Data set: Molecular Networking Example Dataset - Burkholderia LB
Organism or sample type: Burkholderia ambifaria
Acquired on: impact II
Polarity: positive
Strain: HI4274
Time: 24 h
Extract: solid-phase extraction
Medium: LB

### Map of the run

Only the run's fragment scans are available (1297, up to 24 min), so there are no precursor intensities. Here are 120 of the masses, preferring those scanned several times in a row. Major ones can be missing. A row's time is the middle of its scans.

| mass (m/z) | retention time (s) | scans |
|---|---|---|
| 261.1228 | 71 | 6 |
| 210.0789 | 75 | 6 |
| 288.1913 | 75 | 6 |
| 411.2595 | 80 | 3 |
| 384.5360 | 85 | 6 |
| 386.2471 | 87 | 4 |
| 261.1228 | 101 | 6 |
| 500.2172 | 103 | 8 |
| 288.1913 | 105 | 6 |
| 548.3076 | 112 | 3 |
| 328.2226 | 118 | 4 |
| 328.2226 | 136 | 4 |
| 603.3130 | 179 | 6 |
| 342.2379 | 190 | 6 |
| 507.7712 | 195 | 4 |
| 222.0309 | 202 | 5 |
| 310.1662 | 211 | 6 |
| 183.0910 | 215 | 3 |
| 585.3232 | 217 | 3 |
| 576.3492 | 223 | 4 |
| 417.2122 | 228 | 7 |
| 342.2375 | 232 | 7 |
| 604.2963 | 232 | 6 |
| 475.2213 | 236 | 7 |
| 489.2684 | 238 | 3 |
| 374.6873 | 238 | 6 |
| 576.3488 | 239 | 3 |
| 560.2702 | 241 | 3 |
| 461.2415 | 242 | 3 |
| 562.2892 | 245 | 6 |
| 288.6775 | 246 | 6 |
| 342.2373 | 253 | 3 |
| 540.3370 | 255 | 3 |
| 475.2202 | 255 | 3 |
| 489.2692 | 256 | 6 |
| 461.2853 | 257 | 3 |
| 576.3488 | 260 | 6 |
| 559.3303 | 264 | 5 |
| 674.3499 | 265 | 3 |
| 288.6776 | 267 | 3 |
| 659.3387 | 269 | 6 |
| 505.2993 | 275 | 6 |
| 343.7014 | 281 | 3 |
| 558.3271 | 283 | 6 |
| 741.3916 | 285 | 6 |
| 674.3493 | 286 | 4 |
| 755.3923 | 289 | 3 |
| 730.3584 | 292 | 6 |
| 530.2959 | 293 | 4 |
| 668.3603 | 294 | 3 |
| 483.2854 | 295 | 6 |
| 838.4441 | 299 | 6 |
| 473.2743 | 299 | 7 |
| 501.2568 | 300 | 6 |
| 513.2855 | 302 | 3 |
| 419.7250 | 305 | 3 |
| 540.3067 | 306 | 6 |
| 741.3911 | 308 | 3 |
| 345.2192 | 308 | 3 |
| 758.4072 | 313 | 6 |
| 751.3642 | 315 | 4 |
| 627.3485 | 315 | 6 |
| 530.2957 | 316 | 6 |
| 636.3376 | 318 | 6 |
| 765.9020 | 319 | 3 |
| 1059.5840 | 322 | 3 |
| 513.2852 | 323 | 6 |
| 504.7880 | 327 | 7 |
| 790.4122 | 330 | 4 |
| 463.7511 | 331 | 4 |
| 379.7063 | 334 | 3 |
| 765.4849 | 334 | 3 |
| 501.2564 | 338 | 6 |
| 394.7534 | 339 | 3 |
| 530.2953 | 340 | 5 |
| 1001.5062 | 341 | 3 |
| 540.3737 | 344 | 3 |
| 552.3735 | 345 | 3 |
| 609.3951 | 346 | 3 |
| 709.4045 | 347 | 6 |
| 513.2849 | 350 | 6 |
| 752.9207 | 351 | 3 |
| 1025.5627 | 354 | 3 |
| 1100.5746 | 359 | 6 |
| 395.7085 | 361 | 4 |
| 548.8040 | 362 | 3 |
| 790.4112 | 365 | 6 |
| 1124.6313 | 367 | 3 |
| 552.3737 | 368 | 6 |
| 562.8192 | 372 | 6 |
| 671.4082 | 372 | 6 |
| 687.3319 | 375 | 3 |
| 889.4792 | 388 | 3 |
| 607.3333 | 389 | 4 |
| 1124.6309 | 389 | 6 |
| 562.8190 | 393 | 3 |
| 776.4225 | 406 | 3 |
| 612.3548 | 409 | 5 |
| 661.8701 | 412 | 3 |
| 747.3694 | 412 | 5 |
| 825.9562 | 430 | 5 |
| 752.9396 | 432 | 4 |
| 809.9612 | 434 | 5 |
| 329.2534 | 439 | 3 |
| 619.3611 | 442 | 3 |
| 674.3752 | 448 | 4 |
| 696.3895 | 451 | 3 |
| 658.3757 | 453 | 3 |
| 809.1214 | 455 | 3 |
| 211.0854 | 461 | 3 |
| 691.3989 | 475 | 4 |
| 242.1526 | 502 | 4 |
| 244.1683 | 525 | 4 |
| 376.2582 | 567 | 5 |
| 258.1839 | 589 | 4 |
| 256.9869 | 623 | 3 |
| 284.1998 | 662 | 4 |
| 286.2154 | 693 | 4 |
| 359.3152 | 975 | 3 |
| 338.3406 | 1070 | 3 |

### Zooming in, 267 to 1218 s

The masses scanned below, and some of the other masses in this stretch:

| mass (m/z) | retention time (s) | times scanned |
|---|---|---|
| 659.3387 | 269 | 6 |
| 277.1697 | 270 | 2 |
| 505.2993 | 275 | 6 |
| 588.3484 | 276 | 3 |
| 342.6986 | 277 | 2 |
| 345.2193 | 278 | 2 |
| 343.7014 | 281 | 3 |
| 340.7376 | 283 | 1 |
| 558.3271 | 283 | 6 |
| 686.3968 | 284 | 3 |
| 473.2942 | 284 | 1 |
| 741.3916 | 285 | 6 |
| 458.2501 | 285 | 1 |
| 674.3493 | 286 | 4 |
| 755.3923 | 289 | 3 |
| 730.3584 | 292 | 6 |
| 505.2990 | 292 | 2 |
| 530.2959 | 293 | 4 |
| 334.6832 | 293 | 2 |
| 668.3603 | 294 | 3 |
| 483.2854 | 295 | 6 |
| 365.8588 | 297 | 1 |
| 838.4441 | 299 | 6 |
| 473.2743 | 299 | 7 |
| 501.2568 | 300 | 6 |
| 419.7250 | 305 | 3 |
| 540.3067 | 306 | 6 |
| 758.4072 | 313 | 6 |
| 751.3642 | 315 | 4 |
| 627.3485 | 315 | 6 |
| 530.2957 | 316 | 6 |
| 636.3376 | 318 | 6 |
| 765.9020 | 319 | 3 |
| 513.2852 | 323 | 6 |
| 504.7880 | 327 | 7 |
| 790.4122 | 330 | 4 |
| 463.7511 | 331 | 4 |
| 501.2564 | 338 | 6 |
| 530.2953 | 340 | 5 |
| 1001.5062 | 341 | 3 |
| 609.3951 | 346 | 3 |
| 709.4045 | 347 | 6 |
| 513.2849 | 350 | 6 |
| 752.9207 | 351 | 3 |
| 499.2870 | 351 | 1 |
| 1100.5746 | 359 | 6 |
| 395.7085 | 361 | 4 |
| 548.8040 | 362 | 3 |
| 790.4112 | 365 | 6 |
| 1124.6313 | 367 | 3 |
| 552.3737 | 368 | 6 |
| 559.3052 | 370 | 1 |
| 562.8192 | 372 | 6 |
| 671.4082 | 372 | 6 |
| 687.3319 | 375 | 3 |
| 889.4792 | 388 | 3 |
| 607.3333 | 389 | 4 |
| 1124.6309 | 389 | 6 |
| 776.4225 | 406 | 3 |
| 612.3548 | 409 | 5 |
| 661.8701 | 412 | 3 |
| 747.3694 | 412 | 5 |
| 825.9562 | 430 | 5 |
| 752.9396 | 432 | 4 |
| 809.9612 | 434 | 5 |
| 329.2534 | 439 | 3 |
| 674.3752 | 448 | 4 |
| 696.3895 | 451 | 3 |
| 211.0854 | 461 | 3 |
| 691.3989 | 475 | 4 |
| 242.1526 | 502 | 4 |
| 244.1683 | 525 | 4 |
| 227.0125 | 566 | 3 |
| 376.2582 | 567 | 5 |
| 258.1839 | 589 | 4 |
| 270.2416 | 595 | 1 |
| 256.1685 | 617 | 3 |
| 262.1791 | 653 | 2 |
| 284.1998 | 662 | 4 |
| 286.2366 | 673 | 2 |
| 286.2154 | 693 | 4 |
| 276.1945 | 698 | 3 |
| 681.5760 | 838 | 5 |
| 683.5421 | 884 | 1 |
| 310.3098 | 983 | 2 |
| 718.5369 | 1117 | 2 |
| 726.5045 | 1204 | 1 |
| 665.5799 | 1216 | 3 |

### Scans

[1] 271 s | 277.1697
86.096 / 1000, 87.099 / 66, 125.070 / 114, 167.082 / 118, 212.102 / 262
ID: Low-mass fragments fit 86.096 C5H12N+. Often a marker: 86.096 (leucine or isoleucine immonium); isomers are possible. Ranked ion formulas (unconfirmed): C19H21N2+, score 0.11. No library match.

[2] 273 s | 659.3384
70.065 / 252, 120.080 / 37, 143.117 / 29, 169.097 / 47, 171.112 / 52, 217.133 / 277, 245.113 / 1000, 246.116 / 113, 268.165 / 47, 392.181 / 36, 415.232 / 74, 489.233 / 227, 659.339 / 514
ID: Likely CC(NC(=O)C(N)C(C)C)C(=O)N1CCCC1C(=O)NC(Cc1ccccc1)C(=O)N1CCCC1C(=O)NC(CCC(=O)O)C(=O)O or a close isomer (C32H46N6O9, [M+H]+). (p = 0.78). Likely class: Carboxylic acids and derivatives.
Peak assignments:
  659.339: precursor
  489.233: C24H33N4O7+
  268.165: C13H22N3O3+
  245.113: C10H17N2O5+
  217.133: C13H17N2O+
  171.112: C8H15N2O2+
  169.097: C8H13N2O2+
  70.065: C4H8N+

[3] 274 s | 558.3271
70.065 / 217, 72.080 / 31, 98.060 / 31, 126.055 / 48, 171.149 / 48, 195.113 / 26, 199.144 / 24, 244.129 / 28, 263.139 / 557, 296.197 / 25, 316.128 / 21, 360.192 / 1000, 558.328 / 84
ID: Likely CC(C)C(N)C(=O)NC(C(=O)N1CCCC1C(=O)N1CCCC1C(=O)NC(Cc1ccccc1)C(=O)O)C(C)C or a close isomer (C29H43N5O6, [M+H]+). (p = 0.78). Likely class: Polypeptides.
Peak assignments:
  558.328: precursor
  360.192: C19H26N3O4+
  263.139: C14H19N2O3+
  171.149: C9H19N2O+
  126.055: C6H8NO2+
  70.065: C4H8N+

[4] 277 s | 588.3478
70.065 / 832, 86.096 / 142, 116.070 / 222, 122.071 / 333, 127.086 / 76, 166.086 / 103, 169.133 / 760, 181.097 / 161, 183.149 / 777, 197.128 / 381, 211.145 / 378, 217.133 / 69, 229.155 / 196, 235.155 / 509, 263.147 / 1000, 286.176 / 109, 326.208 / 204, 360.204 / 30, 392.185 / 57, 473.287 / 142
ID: C29H46N7O6+; most likely C29H45N7O6 as [M+H]+. No structure assigned. (p = 0.70).
Peak assignments:
  235.155: C12H19N4O+
  229.155: C11H21N2O3+
  217.133: C13H17N2O+
  197.128: C10H17N2O2+
  183.149: C10H19N2O+
  181.097: C9H13N2O2+
  169.133: C9H17N2O+
  166.086: C9H12NO2+
  127.086: C6H11N2O+
  122.071: C6H8N3+
  116.070: C5H10NO2+
  86.096: C5H12N+
  70.065: C4H8N+

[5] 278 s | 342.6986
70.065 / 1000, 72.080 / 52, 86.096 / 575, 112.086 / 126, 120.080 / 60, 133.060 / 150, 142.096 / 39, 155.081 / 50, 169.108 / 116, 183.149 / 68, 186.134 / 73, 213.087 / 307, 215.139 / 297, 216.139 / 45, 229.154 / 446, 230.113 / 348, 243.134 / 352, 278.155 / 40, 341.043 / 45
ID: Low-mass fragments fit 120.080 C8H10N+, 112.086 C5H10N3+, 86.096 C5H12N+, 72.080 C4H10N+, 70.065 C4H8N+. Often a marker: 86.096 (leucine or isoleucine immonium), 70.065 (proline immonium); isomers are possible. Formula: undetermined. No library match.

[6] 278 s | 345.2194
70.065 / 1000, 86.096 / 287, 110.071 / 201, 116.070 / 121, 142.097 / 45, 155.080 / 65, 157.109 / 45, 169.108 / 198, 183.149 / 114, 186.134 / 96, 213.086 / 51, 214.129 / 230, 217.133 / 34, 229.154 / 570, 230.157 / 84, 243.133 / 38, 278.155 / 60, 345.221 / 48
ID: Ranked ion formulas (unconfirmed): C17H33N2O3S+, score 0.66. The first would be C17H32N2O3S as [M+H]+. Assuming C17H33N2O3S+: assigned product ions: 278.155 C16H24NOS+, 229.154 C11H21N2O3+, 183.149 C10H19N2O+, 155.080 C7H11N2O2+, 116.070 C5H10NO2+, 86.096 C5H12N+, 70.065 C4H8N+. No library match.

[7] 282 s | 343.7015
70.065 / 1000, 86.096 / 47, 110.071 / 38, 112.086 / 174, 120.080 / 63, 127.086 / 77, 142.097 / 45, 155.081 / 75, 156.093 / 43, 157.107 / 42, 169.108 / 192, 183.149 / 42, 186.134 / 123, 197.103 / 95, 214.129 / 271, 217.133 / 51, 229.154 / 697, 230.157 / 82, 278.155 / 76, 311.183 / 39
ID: Low-mass fragments fit 120.080 C8H10N+, 112.086 C5H10N3+, 70.065 C4H8N+. Often a marker: 70.065 (proline immonium); isomers are possible. Formula: undetermined. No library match.

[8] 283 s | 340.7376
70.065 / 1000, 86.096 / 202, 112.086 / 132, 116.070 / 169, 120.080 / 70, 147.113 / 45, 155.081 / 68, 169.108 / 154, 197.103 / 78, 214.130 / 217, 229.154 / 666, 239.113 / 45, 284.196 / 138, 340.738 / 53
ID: Low-mass fragments fit 120.080 C8H10N+, 116.070 C5H10NO2+, 112.086 C5H10N3+, 86.096 C5H12N+, 70.065 C4H8N+. Often a marker: 86.096 (leucine or isoleucine immonium), 70.065 (proline immonium); isomers are possible. Formula: undetermined. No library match.

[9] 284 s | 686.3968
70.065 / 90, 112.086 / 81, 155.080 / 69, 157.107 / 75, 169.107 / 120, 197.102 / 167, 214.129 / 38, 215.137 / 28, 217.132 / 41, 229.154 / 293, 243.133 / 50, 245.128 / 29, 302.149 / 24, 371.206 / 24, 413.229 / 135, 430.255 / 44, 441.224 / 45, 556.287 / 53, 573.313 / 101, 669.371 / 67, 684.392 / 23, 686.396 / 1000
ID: Tentatively CCC(C)C(NC(=O)C1CCCN1C(=O)C(Cc1ccccc1)NC(=O)C1CCCN1C(=O)CNC(=O)C(N)CCCNC(=N)N)C(=O)O or a related isomer (C33H51N9O7, [M+H]+). (p = 0.69). Likely class: Polypeptides.
Peak assignments:
  669.371: C33H49N8O7+ (NH3 lost)
  573.313: C27H41N8O6+
  556.287: C27H38N7O6+
  441.224: C22H29N6O4+
  302.149: C16H20N3O3+
  245.128: C14H17N2O2+
  243.133: C11H19N2O4+
  229.154: C11H21N2O3+
  217.132: C13H17N2O+
  214.129: C8H16N5O2+
  197.102: C8H13N4O2+
  169.107: C7H13N4O+
  157.107: C6H13N4O+
  155.080: C7H11N2O2+
  112.086: C5H10N3+
  70.065: C4H8N+

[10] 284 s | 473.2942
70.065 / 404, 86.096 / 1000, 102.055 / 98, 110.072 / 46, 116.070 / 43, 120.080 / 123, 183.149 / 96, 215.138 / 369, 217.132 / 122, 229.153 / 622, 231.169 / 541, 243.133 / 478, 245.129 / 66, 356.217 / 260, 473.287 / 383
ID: C22H41N4O7+; most likely C22H40N4O7 as [M+H]+. No structure assigned. (p = 0.73).
Peak assignments:
  356.217: C17H30N3O5+
  245.129: C14H17N2O2+
  243.133: C11H19N2O4+
  231.169: C11H23N2O3+
  229.153: C11H21N2O3+
  217.132: C13H17N2O+
  215.138: C10H19N2O3+
  183.149: C10H19N2O+
  120.080: C8H10N+
  116.070: C5H10NO2+
  110.072: C5H8N3+
  102.055: C4H8NO2+
  86.096: C5H12N+
  70.065: C4H8N+

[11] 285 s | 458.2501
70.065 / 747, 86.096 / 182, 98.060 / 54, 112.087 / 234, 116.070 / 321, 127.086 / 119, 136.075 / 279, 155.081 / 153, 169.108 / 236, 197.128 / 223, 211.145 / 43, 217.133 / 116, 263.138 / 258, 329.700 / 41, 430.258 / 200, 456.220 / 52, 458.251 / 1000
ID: C22H32N7O4+; most likely C22H31N7O4 as [M+H]+. No structure assigned. (p = 0.84). Likely class: Carboxylic acids and derivatives.
Peak assignments:
  458.251: precursor
  263.138: C14H19N2O3+
  217.133: C13H17N2O+
  197.128: C10H17N2O2+
  169.108: C7H13N4O+
  155.081: C7H11N2O2+
  136.075: C8H10NO+
  127.086: C6H11N2O+
  116.070: C5H10NO2+
  112.087: C5H10N3+
  98.060: C5H8NO+
  86.096: C5H12N+
  70.065: C4H8N+
Candidates for C22H31N7O4 [M+H]+, with the chance of each:
  N=C(N)NCCCC1NC(=O)C(Cc2ccccc2)NC(=O)C2CCCN2C(=O)CNC1=O (in silico) 0.07
  N=C(N)NCCCC1NC(=O)CNC(=O)C(Cc2ccccc2)NC(=O)C2CCCN2C1=O (in silico) 0.03
  something else 0.90

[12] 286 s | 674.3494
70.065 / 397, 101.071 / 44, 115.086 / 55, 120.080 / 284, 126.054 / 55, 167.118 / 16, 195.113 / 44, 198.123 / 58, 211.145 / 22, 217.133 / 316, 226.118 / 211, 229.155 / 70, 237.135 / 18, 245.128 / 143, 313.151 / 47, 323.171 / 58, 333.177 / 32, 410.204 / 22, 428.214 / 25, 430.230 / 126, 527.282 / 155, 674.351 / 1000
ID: Likely CC(C)C(NC(=O)C(CO)NC(=O)C(CCC(N)=O)NC(=O)C1CCCN1C(=O)C1CCCN1C(=O)C(N)Cc1ccccc1)C(=O)O or a close isomer (C32H47N7O9, [M+H]+). (p = 0.76).
Peak assignments:
  674.351: precursor
  527.282: C23H39N6O8+
  323.171: C15H23N4O4+
  245.128: C14H17N2O2+
  237.135: C11H17N4O2+
  229.155: C11H21N2O3+
  226.118: C10H16N3O3+
  217.133: C13H17N2O+
  198.123: C9H16N3O2+
  167.118: C9H15N2O+
  126.054: C6H8NO2+
  120.080: C8H10N+
  115.086: C5H11N2O+
  101.071: C4H9N2O+
  70.065: C4H8N+

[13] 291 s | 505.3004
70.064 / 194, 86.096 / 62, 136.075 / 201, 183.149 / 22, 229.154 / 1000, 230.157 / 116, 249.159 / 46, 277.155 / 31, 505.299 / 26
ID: Tentatively CCC(C)C(NC(=O)C1CCCN1C(=O)C(NC(=O)C(N)Cc1ccc(O)cc1)C(C)CC)C(=O)O or a related isomer (C26H40N4O6, [M+H]+). (p = 0.53).
Peak assignments:
  505.299: precursor
  249.159: C14H21N2O2+
  229.154: C11H21N2O3+
  136.075: C8H10NO+
  86.096: C5H12N+
  70.064: C4H8N+

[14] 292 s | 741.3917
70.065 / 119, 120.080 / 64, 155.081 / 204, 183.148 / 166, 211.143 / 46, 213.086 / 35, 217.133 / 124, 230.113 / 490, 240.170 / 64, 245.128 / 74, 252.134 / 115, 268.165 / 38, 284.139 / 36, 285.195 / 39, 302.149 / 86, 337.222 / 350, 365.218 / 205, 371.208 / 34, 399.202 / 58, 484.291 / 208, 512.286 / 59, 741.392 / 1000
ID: C36H53N8O9+; most likely C36H52N8O9 as [M+H]+. No structure assigned. (p = 0.87).
Peak assignments:
  741.392: precursor
  512.286: C27H38N5O5+
  302.149: C16H20N3O3+
  285.195: C18H25N2O+
  284.139: C16H18N3O2+
  268.165: C13H22N3O3+
  252.134: C12H18N3O3+
  245.128: C14H17N2O2+
  240.170: C12H22N3O2+
  230.113: C9H16N3O4+
  217.133: C13H17N2O+
  213.086: C9H13N2O4+
  211.143: C11H19N2O2+
  183.148: C10H19N2O+
  155.081: C7H11N2O2+
  120.080: C8H10N+
  70.065: C4H8N+
Candidates for C36H52N8O9 [M+H]+, with the chance of each:
  CCC(C)C(NC(=O)C1CCCN1C(=O)CNC(=O)C1CCCN1C(=O)C(N)Cc1ccccc1)C(=O)N1CCCC1C(=O)NC(CC(N)=O)C(=O)O 0.47
  something else 0.53

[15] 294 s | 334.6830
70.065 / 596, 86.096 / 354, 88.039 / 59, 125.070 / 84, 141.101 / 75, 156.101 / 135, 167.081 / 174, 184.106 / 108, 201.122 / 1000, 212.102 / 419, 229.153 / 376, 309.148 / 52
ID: Low-mass fragments fit 125.070 C6H9N2O+, 88.039 C3H6NO2+, 86.096 C5H12N+, 70.065 C4H8N+. Often a marker: 86.096 (leucine or isoleucine immonium), 70.065 (proline immonium); isomers are possible. Formula: undetermined. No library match.

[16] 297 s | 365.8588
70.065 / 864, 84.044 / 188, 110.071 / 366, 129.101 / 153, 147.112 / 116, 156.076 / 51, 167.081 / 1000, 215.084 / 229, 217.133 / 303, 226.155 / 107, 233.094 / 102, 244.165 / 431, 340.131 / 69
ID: Low-mass fragments fit 156.076 C6H10N3O2+, 147.112 C6H15N2O2+, 110.071 C5H8N3+, 84.044 C4H6NO+, 70.065 C4H8N+. Often a marker: 110.071 (histidine immonium), 84.044 (glutamate or glutamine fragment), 70.065 (proline immonium); isomers are possible. Formula: undetermined. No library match.

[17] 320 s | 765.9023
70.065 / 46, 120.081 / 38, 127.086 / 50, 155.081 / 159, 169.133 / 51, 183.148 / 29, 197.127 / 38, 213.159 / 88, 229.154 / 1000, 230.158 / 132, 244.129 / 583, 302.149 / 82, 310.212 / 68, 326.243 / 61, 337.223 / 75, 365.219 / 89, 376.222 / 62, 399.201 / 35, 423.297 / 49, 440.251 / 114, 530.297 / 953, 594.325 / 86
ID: Low-mass fragments fit 169.133 C9H17N2O+, 155.081 C7H11N2O2+. Formula: undetermined. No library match.

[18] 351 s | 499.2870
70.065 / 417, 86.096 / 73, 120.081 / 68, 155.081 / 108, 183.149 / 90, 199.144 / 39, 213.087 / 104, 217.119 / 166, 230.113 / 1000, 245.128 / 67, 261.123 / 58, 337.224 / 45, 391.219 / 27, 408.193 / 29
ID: Low-mass fragments fit 155.081 C7H11N2O2+, 120.081 C8H10N+, 86.096 C5H12N+, 70.065 C4H8N+. Often a marker: 70.065 (proline immonium); isomers are possible. Formula: undetermined. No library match.

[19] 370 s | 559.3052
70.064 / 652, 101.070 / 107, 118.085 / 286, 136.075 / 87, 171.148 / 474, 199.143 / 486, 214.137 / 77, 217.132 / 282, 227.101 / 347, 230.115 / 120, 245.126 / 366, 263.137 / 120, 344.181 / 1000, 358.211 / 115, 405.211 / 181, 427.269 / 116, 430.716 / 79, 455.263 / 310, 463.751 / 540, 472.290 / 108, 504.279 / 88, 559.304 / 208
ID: Low-mass fragments fit 118.085 C5H12NO2+, 101.070 C4H9N2O+, 70.064 C4H8N+. Often a marker: 70.064 (proline immonium); isomers are possible. Formula: undetermined. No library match.

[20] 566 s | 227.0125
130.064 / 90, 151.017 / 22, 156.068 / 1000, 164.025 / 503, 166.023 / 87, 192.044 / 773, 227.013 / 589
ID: C10H9Cl2N2+; most likely C10H8Cl2N2 as [M+H]+. No structure assigned. (p = 0.97).
Peak assignments:
  227.013: precursor
  192.044: C10H9ClN2+•
  164.025: C9H7ClN+ (CH2ClN lost)
  130.064: C9H8N+ (CHCl2N lost)
Candidates for C10H8Cl2N2 [M+H]+, with the chance of each:
  aminopyrrolnitrin, Nc1c(Cl)cccc1-c1c[nH]cc1Cl 0.44
  3,7-dichloronaphthalene-2,6-diamine, Nc1cc2cc(Cl)c(N)cc2cc1Cl 0.03
  something else 0.53

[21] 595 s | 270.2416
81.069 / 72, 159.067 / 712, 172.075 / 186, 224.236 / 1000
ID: Ion formula C16H32NO2+; adduct and structure open. (p = 0.99). Likely class: Carboxylic acids and derivatives.
Peak assignments:
  224.236: C15H30N+ (CH2O2 lost)
  81.069: C6H9+

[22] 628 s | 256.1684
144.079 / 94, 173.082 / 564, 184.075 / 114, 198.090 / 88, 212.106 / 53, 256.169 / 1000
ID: Ion formula C17H22NO+; adduct and structure open. (p = 1.00).
Peak assignments:
  256.169: precursor
  212.106: C14H14NO+ (C3H8 lost)
  198.090: C13H12NO+ (C4H10 lost)
  184.075: C12H10NO+ (C5H12 lost)
  173.082: C11H11NO+•

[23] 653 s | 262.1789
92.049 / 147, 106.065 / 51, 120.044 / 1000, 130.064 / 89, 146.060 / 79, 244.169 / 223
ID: Ion formula C16H24NO2+; adduct and structure open. (p = 0.99).
Peak assignments:
  244.169: C16H22NO+ (H2O lost)
  146.060: C9H8NO+
  130.064: C9H8N+
  120.044: C7H6NO+
  106.065: C7H8N+
  92.049: C6H6N+

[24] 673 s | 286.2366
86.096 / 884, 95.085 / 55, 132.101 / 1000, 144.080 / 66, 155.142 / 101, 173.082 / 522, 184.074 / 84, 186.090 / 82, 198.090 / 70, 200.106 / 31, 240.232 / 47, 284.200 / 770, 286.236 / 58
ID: C16H32NO3+; most likely C16H31NO3 as [M+H]+. No structure assigned. (p = 0.99). Likely class: Carboxylic acids and derivatives.
Peak assignments:
  286.236: precursor
  240.232: C15H30NO+ (CH2O2 lost)
  155.142: C10H19O+
  132.101: C6H14NO2+
  95.085: C7H11+
  86.096: C5H12N+
Candidates for C16H31NO3 [M+H]+, with the chance of each:
  Leu-C10:0, CCCCCCCCCC(=O)NC(CC(C)C)C(=O)O 0.25
  2-(decanoylamino)hexanoic acid, CCCCCCCCCC(=O)NC(CCCC)C(=O)O 0.04
  something else 0.71

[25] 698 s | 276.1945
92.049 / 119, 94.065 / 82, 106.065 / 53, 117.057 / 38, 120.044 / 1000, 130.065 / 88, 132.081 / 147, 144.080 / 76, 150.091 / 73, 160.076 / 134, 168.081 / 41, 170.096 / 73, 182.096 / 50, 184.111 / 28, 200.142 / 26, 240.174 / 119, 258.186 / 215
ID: C17H26NO2+; most likely C17H25NO2 as [M+H]+. No structure assigned. (p = 0.97).
Peak assignments:
  258.186: C17H24NO+ (H2O lost)
  240.174: C17H22N+ (2 H2O lost)
  160.076: C10H10NO+
  150.091: C9H12NO+
  144.080: C10H10N+
  132.081: C9H10N+
  130.065: C9H8N+
  120.044: C7H6NO+
  106.065: C7H8N+
  94.065: C6H8N+
  92.049: C6H6N+

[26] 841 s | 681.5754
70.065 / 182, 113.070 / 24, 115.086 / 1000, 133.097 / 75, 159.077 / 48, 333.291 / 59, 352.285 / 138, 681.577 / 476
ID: Tentatively CCCCCCCCCCCCCC(CC(=O)NC(CCCN)C(=O)O)OC(=O)CC(O)CCCCCCCC1CC1CCCCCC or a related isomer (C40H76N2O6, [M+H]+). (p = 0.52). Likely class: Carboxylic acids and derivatives.
Peak assignments:
  681.577: precursor
  352.285: C24H36N2+•
  159.077: C6H11N2O3+
  133.097: C5H13N2O2+
  115.086: C5H11N2O+
  70.065: C4H8N+

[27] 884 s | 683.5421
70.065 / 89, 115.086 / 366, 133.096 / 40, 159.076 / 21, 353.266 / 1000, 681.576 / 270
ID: Ion formula C38H76NaO8+; adduct and structure open. (p = 0.91).
Peak assignments:
  353.266: C19H38NaO4+

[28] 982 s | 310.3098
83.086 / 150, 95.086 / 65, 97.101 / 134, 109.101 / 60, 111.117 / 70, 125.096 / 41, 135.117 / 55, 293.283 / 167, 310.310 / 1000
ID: Ion formula C20H40NO+; adduct and structure open. (p = 1.00).
Peak assignments:
  310.310: precursor
  293.283: C20H37O+ (NH3 lost)
  135.117: C10H15+
  125.096: C8H13O+
  111.117: C8H15+
  109.101: C8H13+
  97.101: C7H13+
  95.086: C7H11+
  83.086: C6H11+

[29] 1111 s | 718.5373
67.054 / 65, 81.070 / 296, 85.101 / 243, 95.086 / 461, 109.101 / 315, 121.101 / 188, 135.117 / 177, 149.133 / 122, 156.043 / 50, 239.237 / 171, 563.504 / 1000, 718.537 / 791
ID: Ion formula C39H77NO8P+; adduct and structure open. (p = 0.96). Likely class: Glycerophospholipids.
Peak assignments:
  718.537: precursor
  563.504: C36H67O4+
  239.237: C16H31O+
  149.133: C11H17+
  135.117: C10H15+
  121.101: C9H13+
  109.101: C8H13+
  95.086: C7H11+
  85.101: C6H13+
  81.070: C6H9+
  67.054: C5H7+

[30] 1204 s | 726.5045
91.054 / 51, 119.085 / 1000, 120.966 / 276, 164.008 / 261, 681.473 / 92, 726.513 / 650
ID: Low-mass fragments fit 119.085 C9H11+, 91.054 C7H7+. Formula: undetermined. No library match.

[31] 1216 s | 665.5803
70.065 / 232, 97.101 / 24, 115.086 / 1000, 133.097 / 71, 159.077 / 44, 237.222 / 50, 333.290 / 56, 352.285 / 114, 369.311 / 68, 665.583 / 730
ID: C40H77N2O5+; most likely C40H76N2O5 as [M+H]+. No structure assigned. (p = 0.97). Likely class: Carboxylic acids and derivatives.
Peak assignments:
  665.583: precursor
  369.311: C21H41N2O3+
  352.285: C24H36N2+•
  333.290: C21H37N2O+
  237.222: C16H29O+
  159.077: C6H11N2O3+
  133.097: C5H13N2O2+
  115.086: C5H11N2O+
  70.065: C4H8N+

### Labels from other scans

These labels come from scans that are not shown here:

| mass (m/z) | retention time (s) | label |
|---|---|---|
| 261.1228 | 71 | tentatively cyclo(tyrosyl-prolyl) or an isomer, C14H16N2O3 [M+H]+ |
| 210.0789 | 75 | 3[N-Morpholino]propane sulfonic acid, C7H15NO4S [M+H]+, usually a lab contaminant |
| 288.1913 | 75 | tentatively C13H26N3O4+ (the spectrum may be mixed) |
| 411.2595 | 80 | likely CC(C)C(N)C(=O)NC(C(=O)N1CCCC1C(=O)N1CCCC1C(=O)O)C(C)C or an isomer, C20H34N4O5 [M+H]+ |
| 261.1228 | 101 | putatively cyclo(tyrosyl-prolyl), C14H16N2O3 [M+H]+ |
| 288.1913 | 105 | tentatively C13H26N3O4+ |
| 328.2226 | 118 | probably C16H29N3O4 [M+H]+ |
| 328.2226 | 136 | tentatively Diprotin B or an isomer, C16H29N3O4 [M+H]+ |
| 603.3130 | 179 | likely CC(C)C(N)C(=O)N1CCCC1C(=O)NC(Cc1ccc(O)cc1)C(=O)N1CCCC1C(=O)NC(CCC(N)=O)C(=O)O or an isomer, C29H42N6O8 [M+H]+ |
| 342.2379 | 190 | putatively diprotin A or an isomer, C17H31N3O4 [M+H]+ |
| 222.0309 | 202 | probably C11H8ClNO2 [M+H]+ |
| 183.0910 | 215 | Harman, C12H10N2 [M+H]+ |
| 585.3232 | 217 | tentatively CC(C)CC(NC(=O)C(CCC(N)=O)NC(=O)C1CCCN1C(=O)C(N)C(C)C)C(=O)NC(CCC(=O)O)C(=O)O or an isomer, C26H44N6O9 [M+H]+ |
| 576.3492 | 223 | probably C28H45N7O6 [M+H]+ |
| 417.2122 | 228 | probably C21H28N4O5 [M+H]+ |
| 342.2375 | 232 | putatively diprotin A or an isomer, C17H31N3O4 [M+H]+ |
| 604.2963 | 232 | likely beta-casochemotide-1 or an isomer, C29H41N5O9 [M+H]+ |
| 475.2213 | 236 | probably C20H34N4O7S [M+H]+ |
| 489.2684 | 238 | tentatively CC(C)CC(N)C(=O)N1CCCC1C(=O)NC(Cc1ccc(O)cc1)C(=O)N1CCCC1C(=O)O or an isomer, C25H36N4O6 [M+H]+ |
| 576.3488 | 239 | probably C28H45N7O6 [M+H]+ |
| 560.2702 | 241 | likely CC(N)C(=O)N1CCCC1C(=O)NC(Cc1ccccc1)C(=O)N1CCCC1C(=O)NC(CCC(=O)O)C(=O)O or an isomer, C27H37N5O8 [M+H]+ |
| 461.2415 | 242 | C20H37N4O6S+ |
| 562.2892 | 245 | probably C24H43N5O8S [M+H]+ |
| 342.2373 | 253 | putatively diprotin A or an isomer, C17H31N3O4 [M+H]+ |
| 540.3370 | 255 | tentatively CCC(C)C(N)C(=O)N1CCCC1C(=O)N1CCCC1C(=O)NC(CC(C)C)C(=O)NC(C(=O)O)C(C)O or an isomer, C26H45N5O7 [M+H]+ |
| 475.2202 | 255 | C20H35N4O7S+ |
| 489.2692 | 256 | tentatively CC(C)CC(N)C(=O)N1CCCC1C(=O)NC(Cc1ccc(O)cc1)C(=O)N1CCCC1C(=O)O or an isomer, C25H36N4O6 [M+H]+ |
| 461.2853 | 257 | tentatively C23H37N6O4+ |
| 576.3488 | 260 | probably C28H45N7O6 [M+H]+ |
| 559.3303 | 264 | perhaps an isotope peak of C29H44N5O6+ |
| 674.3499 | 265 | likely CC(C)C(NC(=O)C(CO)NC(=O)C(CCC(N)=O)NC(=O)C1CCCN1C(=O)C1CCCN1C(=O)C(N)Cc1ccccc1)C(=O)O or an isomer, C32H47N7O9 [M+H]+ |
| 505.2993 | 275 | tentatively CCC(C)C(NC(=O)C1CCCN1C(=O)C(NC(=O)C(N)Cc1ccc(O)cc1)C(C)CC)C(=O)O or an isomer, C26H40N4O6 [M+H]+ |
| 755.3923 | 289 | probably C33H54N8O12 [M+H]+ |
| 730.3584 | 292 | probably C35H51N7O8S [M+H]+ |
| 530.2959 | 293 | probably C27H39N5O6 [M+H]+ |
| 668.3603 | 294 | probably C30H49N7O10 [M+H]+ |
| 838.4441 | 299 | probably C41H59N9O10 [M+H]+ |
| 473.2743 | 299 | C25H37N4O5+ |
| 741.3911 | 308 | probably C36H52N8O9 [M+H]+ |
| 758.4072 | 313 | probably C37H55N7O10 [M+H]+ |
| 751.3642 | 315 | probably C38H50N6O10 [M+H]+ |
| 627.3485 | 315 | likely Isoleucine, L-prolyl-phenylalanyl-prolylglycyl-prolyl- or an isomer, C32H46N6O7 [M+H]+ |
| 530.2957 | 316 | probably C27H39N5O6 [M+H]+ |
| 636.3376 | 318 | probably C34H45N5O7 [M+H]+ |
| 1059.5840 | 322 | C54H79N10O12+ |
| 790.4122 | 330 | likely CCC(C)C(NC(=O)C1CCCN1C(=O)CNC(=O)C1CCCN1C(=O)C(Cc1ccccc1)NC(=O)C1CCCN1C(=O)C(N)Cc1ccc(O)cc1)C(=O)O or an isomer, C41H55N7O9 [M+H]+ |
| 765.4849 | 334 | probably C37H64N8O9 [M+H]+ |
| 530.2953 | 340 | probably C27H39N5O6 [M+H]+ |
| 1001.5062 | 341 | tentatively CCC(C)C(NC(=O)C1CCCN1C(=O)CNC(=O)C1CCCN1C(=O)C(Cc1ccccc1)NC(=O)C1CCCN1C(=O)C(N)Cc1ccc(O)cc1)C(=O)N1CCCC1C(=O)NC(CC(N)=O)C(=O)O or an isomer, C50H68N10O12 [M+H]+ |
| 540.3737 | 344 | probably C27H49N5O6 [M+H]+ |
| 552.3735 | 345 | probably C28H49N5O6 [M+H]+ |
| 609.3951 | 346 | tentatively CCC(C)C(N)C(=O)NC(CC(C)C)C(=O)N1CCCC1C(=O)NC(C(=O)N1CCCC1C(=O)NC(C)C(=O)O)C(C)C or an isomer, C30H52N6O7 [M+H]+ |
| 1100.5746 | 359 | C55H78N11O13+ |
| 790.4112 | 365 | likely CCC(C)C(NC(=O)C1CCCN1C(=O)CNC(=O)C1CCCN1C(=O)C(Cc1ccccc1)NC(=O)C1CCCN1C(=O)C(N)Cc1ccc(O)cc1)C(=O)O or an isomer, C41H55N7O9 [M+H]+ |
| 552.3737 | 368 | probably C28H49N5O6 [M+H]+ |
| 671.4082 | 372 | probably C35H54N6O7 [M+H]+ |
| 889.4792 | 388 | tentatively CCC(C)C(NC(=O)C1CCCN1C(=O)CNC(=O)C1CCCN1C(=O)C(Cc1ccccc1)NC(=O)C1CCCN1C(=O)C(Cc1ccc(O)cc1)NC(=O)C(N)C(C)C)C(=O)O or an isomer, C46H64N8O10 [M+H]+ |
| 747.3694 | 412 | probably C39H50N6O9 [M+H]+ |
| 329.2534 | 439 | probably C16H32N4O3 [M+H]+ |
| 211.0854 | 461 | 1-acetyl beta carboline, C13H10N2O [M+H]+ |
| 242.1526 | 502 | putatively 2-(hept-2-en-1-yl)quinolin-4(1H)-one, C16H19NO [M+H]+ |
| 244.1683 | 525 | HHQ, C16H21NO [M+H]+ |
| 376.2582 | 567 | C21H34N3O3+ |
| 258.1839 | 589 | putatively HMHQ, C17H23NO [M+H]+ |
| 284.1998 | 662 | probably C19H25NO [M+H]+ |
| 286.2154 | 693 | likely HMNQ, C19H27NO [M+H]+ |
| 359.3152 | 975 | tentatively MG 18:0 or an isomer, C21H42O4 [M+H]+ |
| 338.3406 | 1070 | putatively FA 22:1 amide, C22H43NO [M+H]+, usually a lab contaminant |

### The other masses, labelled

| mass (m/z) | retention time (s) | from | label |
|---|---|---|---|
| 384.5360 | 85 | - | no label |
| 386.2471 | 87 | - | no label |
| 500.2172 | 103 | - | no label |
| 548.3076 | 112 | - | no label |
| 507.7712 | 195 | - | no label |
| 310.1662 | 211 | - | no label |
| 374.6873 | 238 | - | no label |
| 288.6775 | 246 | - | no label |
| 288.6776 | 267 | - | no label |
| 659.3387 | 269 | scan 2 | likely CC(NC(=O)C(N)C(C)C)C(=O)N1CCCC1C(=O)NC(Cc1ccccc1)C(=O)N1CCCC1C(=O)NC(CCC(=O)O)C(=O)O or an isomer, C32H46N6O9 [M+H]+ |
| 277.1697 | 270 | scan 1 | no label |
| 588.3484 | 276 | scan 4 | probably C29H45N7O6 [M+H]+ |
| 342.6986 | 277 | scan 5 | no label |
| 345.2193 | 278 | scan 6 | no label |
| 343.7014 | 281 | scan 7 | no label |
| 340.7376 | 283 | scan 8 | no label |
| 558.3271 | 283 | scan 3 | likely CC(C)C(N)C(=O)NC(C(=O)N1CCCC1C(=O)N1CCCC1C(=O)NC(Cc1ccccc1)C(=O)O)C(C)C or an isomer, C29H43N5O6 [M+H]+ |
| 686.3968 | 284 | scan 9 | tentatively CCC(C)C(NC(=O)C1CCCN1C(=O)C(Cc1ccccc1)NC(=O)C1CCCN1C(=O)CNC(=O)C(N)CCCNC(=N)N)C(=O)O or an isomer, C33H51N9O7 [M+H]+ |
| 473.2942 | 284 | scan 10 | probably C22H40N4O7 [M+H]+ |
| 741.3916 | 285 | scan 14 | probably C36H52N8O9 [M+H]+ |
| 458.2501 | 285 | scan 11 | probably C22H31N7O4 [M+H]+ |
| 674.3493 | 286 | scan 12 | likely CC(C)C(NC(=O)C(CO)NC(=O)C(CCC(N)=O)NC(=O)C1CCCN1C(=O)C1CCCN1C(=O)C(N)Cc1ccccc1)C(=O)O or an isomer, C32H47N7O9 [M+H]+ |
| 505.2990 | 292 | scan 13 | tentatively CCC(C)C(NC(=O)C1CCCN1C(=O)C(NC(=O)C(N)Cc1ccc(O)cc1)C(C)CC)C(=O)O or an isomer, C26H40N4O6 [M+H]+ |
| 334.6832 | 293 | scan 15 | no label |
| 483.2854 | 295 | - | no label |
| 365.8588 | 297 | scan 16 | no label |
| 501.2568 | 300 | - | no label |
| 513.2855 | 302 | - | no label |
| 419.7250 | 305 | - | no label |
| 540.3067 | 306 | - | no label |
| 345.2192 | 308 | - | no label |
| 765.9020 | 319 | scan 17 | no label |
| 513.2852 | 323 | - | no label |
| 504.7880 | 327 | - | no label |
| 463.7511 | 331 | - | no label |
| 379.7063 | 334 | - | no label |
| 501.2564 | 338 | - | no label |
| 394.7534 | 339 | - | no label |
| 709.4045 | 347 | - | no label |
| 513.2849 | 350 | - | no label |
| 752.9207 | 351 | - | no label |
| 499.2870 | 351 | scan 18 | no label |
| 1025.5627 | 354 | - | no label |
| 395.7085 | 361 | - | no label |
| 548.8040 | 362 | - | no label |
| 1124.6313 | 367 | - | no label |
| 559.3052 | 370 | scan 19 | no label |
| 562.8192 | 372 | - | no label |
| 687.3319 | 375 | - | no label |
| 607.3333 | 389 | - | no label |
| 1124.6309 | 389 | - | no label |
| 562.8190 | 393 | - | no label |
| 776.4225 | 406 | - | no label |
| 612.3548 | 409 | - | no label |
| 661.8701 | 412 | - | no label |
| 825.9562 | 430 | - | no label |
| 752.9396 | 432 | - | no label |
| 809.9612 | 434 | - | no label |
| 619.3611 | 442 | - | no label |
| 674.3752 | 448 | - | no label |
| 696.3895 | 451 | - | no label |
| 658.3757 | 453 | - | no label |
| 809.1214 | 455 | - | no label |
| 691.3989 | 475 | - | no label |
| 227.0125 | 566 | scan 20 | probably C10H8Cl2N2 [M+H]+ |
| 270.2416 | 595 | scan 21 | C16H32NO2+ |
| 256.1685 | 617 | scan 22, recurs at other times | C17H22NO+ (perhaps background, or a peak's tail) |
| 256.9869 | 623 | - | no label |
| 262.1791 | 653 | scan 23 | C16H24NO2+ |
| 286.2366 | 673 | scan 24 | probably C16H31NO3 [M+H]+ |
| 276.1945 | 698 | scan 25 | probably C17H25NO2 [M+H]+ |
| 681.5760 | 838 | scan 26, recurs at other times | tentatively CCCCCCCCCCCCCC(CC(=O)NC(CCCN)C(=O)O)OC(=O)CC(O)CCCCCCCC1CC1CCCCCC or an isomer, C40H76N2O6 [M+H]+ (perhaps background, or a peak's tail) |
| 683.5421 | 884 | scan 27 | C38H76NaO8+ |
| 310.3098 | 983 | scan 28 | C20H40NO+ |
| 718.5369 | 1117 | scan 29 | C39H77NO8P+ |
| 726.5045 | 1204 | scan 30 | no label |
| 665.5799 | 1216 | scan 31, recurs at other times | probably C40H76N2O5 [M+H]+ (perhaps background, or a peak's tail) |